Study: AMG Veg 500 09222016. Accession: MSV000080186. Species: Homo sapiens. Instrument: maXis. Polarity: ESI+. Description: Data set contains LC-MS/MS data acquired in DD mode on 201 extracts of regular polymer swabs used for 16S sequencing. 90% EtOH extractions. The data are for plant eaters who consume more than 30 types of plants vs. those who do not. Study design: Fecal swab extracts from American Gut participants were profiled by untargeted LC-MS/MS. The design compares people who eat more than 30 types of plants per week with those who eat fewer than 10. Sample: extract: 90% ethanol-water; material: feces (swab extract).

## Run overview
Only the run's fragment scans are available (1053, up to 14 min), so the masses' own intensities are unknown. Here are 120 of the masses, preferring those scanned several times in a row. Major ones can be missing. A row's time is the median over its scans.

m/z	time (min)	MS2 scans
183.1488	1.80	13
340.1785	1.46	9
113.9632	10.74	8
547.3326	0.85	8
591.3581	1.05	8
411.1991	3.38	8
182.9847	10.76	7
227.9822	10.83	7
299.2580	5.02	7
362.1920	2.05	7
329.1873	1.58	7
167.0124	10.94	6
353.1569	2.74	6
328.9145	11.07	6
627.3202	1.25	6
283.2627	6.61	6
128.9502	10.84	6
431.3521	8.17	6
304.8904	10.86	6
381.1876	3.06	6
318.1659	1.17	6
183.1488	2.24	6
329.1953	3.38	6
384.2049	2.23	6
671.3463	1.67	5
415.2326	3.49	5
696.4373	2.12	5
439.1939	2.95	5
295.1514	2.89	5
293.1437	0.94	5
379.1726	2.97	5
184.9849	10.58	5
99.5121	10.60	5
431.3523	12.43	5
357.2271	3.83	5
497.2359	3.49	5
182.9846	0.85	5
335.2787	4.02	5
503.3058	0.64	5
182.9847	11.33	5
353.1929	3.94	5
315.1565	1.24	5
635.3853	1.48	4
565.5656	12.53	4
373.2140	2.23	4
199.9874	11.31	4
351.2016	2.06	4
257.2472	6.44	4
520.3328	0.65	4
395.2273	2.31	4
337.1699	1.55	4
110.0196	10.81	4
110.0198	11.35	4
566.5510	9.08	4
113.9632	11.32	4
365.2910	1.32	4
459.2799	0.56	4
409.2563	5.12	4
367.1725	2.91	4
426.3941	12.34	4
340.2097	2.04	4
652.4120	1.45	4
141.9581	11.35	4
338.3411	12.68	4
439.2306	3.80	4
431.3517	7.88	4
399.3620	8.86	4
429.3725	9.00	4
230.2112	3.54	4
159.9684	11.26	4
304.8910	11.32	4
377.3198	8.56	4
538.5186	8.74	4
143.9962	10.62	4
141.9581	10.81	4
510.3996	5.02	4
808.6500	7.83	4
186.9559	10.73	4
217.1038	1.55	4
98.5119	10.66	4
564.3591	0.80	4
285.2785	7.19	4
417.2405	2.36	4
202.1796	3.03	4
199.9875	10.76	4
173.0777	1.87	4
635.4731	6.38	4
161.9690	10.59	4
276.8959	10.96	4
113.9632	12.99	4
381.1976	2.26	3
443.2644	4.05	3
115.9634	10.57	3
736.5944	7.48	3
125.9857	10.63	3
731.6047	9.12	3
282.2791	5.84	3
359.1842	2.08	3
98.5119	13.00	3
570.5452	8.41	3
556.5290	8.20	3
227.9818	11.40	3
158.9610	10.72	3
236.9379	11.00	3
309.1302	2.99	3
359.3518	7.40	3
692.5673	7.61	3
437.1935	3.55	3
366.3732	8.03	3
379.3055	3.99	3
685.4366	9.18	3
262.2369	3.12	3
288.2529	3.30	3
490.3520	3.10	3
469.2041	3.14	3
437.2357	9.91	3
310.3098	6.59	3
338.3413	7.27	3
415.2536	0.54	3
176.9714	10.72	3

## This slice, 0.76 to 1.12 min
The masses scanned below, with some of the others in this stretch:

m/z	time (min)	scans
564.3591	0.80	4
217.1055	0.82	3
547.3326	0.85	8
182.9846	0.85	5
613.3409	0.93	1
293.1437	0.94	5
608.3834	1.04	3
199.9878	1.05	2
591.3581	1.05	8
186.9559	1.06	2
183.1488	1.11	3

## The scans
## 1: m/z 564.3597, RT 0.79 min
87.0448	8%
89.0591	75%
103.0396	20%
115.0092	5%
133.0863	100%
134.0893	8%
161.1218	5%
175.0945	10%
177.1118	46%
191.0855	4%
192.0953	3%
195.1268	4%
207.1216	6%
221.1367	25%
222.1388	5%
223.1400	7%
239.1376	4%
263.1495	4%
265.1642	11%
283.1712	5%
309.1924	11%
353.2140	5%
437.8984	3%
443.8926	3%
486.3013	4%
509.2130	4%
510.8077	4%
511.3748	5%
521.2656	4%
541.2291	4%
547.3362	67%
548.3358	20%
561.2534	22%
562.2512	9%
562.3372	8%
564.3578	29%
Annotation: [M+NH4]+ of C24H50O13, probably dodecaethylene glycol, OCCOCCOCCOCCOCCOCCOCCOCCOCCOCCOCCOCCO. This scan alone may not settle the call.
Ranked candidates for C24H50O13 [M+NH4]+:
  dodecaethylene glycol, OCCOCCOCCOCCOCCOCCOCCOCCOCCOCCOCCOCCO 76%
  COC(COCCOCCOCCOCCOCCOCCOCCOCCOCCOCCO)OC 6%
  none of these 18%
Assigned peaks:
  m/z 89.0591 C4H9O2+
  m/z 133.0863 C6H13O3+
  m/z 177.1118 C8H17O4+
  m/z 207.1216 C9H19O5+
  m/z 221.1367 C10H21O5+
  m/z 265.1642 C12H25O6+
  m/z 309.1924 C17H27NO4+•
  m/z 564.3578 C24H54NO13+ (precursor)

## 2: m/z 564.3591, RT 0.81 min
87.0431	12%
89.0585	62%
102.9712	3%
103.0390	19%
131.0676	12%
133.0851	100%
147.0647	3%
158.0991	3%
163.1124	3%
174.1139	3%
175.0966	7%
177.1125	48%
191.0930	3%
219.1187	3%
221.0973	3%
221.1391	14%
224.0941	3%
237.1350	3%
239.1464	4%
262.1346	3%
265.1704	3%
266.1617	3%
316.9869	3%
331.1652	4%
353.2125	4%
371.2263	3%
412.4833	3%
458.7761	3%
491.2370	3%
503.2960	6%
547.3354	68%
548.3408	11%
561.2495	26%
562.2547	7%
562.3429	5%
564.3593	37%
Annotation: [M+NH4]+ of C24H50O13, probably dodecaethylene glycol, OCCOCCOCCOCCOCCOCCOCCOCCOCCOCCOCCOCCO. This scan alone may not settle the call.
Ranked candidates for C24H50O13 [M+NH4]+:
  dodecaethylene glycol, OCCOCCOCCOCCOCCOCCOCCOCCOCCOCCOCCOCCO 76%
  COC(COCCOCCOCCOCCOCCOCCOCCOCCOCCOCCO)OC 6%
  none of these 18%
Assigned peaks:
  m/z 87.0431 C4H7O2+
  m/z 89.0585 C4H9O2+
  m/z 103.0390 C4H7O3+
  m/z 133.0851 C6H13O3+
  m/z 175.0966 C8H15O4+
  m/z 177.1125 C8H17O4+
  m/z 564.3593 C24H54NO13+ (precursor)

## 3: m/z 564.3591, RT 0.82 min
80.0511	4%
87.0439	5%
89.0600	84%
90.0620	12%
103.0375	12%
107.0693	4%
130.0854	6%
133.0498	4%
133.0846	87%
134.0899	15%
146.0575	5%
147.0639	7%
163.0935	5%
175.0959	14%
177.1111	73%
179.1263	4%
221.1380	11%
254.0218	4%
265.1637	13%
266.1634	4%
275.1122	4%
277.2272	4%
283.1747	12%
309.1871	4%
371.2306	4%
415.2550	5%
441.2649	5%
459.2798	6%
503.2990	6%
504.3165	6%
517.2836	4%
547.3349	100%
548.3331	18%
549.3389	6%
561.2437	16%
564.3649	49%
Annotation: Best structure, with high confidence: dodecaethylene glycol, OCCOCCOCCOCCOCCOCCOCCOCCOCCOCCOCCOCCO (C24H50O13, [M+NH4]+).
Ranked candidates for C24H50O13 [M+NH4]+:
  dodecaethylene glycol, OCCOCCOCCOCCOCCOCCOCCOCCOCCOCCOCCOCCO 95%
  none of these 5%
Assigned peaks:
  m/z 87.0439 C4H7O2+
  m/z 89.0600 C4H9O2+
  m/z 107.0693 C4H11O3+
  m/z 133.0846 C6H13O3+
  m/z 147.0639 C6H11O4+
  m/z 175.0959 C8H15O4+
  m/z 177.1111 C8H17O4+
  m/z 221.1380 C10H21O5+
  m/z 265.1637 C12H25O6+
  m/z 275.1122 C12H19O7+
  m/z 283.1747 C12H27O7+
  m/z 459.2798 C20H43O11+

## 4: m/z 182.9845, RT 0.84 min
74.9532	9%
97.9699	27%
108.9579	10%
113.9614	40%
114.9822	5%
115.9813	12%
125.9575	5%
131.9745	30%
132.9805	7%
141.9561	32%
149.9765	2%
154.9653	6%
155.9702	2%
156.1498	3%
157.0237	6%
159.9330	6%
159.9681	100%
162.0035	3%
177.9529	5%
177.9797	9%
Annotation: Likely inorganic or metal-containing ion.

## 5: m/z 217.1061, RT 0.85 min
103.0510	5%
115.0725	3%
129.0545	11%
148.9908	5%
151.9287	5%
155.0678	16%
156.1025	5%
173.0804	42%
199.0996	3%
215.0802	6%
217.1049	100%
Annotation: Ion formula probably C9H14N4NaO+. This scan alone may not settle the call.

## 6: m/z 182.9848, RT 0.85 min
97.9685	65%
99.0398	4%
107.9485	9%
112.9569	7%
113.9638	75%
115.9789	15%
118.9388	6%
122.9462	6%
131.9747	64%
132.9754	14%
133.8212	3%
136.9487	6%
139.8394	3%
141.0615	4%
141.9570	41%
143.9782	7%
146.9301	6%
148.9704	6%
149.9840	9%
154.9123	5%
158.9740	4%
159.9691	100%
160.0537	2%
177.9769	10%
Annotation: Likely inorganic or metal-containing ion.

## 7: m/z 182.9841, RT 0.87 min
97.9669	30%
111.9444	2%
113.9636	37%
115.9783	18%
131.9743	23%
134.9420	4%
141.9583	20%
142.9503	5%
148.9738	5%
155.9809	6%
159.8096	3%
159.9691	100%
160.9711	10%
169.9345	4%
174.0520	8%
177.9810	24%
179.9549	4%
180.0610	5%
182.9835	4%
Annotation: Likely inorganic or metal-containing ion.

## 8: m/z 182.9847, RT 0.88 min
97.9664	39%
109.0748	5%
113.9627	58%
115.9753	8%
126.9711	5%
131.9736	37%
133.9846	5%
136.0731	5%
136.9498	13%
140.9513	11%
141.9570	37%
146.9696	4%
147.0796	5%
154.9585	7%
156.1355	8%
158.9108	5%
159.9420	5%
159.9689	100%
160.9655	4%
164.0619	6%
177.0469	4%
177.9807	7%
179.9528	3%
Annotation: Likely inorganic or metal-containing ion.

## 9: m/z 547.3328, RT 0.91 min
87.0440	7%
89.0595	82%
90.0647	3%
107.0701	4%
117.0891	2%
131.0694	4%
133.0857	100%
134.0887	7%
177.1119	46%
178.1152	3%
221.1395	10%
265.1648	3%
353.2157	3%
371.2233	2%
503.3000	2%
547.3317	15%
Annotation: Appears at about the same time as scan 1, and together they fit one molecule, C24H50O13, as [M+NH4]+ there and [M+H]+ here. [M+H]+ of C24H50O13, probably dodecaethylene glycol, OCCOCCOCCOCCOCCOCCOCCOCCOCCOCCOCCOCCO.
Ranked candidates for C24H50O13 [M+H]+:
  dodecaethylene glycol, OCCOCCOCCOCCOCCOCCOCCOCCOCCOCCOCCOCCO 71%
  none of these 29%
Assigned peaks:
  m/z 87.0440 C4H7O2+
  m/z 89.0595 C4H9O2+
  m/z 107.0701 C4H11O3+
  m/z 133.0857 C6H13O3+
  m/z 177.1119 C8H17O4+
  m/z 547.3317 C24H51O13+ (precursor)

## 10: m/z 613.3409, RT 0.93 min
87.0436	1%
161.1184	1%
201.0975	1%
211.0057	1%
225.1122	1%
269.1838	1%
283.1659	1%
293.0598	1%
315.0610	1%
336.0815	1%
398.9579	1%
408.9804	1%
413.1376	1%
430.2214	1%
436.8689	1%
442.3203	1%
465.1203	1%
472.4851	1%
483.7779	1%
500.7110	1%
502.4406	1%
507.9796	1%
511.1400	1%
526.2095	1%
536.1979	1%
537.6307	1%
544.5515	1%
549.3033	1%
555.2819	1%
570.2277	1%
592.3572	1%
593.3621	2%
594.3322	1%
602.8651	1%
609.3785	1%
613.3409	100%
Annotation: The ion is C26H54NaO14+. This ion alone may not settle the call.

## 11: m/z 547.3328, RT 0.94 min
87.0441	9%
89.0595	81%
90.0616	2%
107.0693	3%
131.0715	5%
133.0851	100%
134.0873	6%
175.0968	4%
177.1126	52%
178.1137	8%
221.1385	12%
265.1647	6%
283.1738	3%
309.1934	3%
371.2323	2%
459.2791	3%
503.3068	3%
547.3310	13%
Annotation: Comes out with scan 1, and together they fit one molecule, C24H50O13, as [M+NH4]+ there and [M+H]+ here. [M+H]+ of C24H50O13, probably dodecaethylene glycol, OCCOCCOCCOCCOCCOCCOCCOCCOCCOCCOCCOCCO. Class: Organooxygen compounds.
Ranked candidates for C24H50O13 [M+H]+:
  dodecaethylene glycol, OCCOCCOCCOCCOCCOCCOCCOCCOCCOCCOCCOCCO 71%
  none of these 29%
Assigned peaks:
  m/z 87.0441 C4H7O2+
  m/z 89.0595 C4H9O2+
  m/z 133.0851 C6H13O3+
  m/z 221.1385 C10H21O5+
  m/z 547.3310 C24H51O13+ (precursor)

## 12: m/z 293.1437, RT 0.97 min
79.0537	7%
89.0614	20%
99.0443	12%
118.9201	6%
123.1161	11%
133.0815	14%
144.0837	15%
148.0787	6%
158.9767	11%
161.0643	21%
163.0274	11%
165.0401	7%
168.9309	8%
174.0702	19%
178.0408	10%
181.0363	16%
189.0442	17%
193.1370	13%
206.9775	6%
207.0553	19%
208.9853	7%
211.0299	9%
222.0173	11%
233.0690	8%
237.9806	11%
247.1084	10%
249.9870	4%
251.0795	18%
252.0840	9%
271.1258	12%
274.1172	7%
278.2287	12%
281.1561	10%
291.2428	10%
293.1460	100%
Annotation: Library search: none. No formula scored well. Fragments with one fitting formula: 99.0443 C5H7O2+, 79.0537 C6H7+.

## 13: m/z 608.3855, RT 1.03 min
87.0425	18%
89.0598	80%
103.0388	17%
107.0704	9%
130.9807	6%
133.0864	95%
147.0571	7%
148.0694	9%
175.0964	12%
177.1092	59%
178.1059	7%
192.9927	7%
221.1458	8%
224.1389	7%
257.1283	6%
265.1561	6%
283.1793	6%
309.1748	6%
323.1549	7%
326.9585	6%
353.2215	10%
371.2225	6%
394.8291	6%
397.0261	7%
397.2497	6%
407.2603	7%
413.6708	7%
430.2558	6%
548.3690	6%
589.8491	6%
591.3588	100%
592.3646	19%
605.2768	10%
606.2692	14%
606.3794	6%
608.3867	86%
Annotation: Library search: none. No formula scored well. Losses from the precursor: NH3 to 591.3588. Fragments with one fitting formula: 107.0704 C4H11O3+, 103.0388 C4H7O3+, 89.0598 C4H9O2+.

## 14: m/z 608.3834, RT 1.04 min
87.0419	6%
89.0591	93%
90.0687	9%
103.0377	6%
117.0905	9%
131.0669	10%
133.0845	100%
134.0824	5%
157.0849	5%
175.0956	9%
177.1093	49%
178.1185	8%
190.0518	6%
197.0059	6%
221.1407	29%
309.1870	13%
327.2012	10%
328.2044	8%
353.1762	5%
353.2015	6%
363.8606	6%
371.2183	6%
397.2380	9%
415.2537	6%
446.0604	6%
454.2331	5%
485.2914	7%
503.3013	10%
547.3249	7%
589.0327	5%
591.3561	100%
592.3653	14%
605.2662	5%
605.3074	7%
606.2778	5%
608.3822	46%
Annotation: The ion is C26H58NO14+. This scan alone may not settle the call.
Assigned peaks:
  m/z 89.0591 C4H9O2+
  m/z 103.0377 C4H7O3+
  m/z 117.0905 C6H13O2+
  m/z 133.0845 C6H13O3+
  m/z 157.0849 C8H13O3+
  m/z 175.0956 C8H15O4+
  m/z 221.1407 C13H19NO2+•
  m/z 327.2012 C14H31O8+
  m/z 328.2044 C24H26N+
  m/z 415.2537 C18H39O10+
  m/z 591.3561 C26H55O14+
  m/z 608.3822 C26H58NO14+ (precursor)

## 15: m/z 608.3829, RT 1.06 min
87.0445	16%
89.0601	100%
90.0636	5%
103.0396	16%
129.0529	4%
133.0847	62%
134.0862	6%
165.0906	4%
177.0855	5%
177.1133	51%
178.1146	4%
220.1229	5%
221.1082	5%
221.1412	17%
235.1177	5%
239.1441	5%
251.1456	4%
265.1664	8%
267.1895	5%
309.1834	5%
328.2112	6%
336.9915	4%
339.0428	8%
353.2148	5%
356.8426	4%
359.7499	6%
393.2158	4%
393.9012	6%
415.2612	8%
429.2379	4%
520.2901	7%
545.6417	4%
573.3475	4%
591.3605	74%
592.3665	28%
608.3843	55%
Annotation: The ion is C26H58NO14+. Class: Organooxygen compounds.
Assigned peaks:
  m/z 87.0445 C4H7O2+
  m/z 89.0601 C4H9O2+
  m/z 103.0396 C4H7O3+
  m/z 133.0847 C6H13O3+
  m/z 177.1133 C11H15NO+•
  m/z 221.1412 C13H19NO2+•
  m/z 235.1177 C10H19O6+
  m/z 309.1834 C21H25O2+
  m/z 328.2112 C17H30NO5+
  m/z 573.3475 C26H53O13+
  m/z 608.3843 C26H58NO14+ (precursor)

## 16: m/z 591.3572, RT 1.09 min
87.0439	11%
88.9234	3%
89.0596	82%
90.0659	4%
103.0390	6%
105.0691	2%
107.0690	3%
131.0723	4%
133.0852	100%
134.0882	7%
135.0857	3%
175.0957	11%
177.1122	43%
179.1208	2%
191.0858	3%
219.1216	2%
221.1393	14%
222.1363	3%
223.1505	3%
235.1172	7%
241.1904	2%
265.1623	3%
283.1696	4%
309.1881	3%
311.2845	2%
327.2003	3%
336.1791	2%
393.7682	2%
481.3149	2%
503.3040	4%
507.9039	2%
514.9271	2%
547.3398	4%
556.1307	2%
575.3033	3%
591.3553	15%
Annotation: Best structure, with high confidence: HO-PEG13-OH, OCCOCCOCCOCCOCCOCCOCCOCCOCCOCCOCCOCCOCCO (C26H54O14, [M+H]+).
Ranked candidates for C26H54O14 [M+H]+:
  HO-PEG13-OH, OCCOCCOCCOCCOCCOCCOCCOCCOCCOCCOCCOCCOCCO 92%
  none of these 8%
Assigned peaks:
  m/z 87.0439 C4H7O2+
  m/z 89.0596 C4H9O2+
  m/z 103.0390 C4H7O3+
  m/z 133.0852 C6H13O3+
  m/z 175.0957 C8H15O4+
  m/z 177.1122 C8H17O4+
  m/z 235.1172 C10H19O6+
  m/z 591.3553 C26H55O14+ (precursor)

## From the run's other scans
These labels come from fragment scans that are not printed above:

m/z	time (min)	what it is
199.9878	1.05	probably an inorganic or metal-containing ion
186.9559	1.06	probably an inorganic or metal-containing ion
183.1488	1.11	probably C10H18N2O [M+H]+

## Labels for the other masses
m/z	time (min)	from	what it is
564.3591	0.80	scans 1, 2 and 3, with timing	probably [M+NH4]+ of the molecule that gives 547.3326 (likely dodecaethylene glycol), usually a lab contaminant
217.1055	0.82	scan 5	tentatively C9H14N4NaO+
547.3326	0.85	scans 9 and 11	likely dodecaethylene glycol, C24H50O13 [M+H]+, usually a lab contaminant
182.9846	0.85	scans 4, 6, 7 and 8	probably an inorganic or metal-containing ion
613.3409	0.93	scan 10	probably C26H54NaO14+
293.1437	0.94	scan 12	unknown
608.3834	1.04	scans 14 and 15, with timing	probably [M+NH4]+ of the molecule that gives 591.3581 (HO-PEG13-OH), usually a lab contaminant
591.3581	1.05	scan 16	HO-PEG13-OH, C26H54O14 [M+H]+, usually a lab contaminant

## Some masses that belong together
- At 0.85 min, 2 masses probably come from one molecule, likely dodecaethylene glycol (C24H50O13), usually a lab contaminant: 547.3326 [M+H]+ and 564.3591 [M+NH4]+.
- At 1.05 min, 2 masses probably come from one molecule, HO-PEG13-OH (C26H54O14), usually a lab contaminant: 591.3581 [M+H]+ and 608.3834 [M+NH4]+.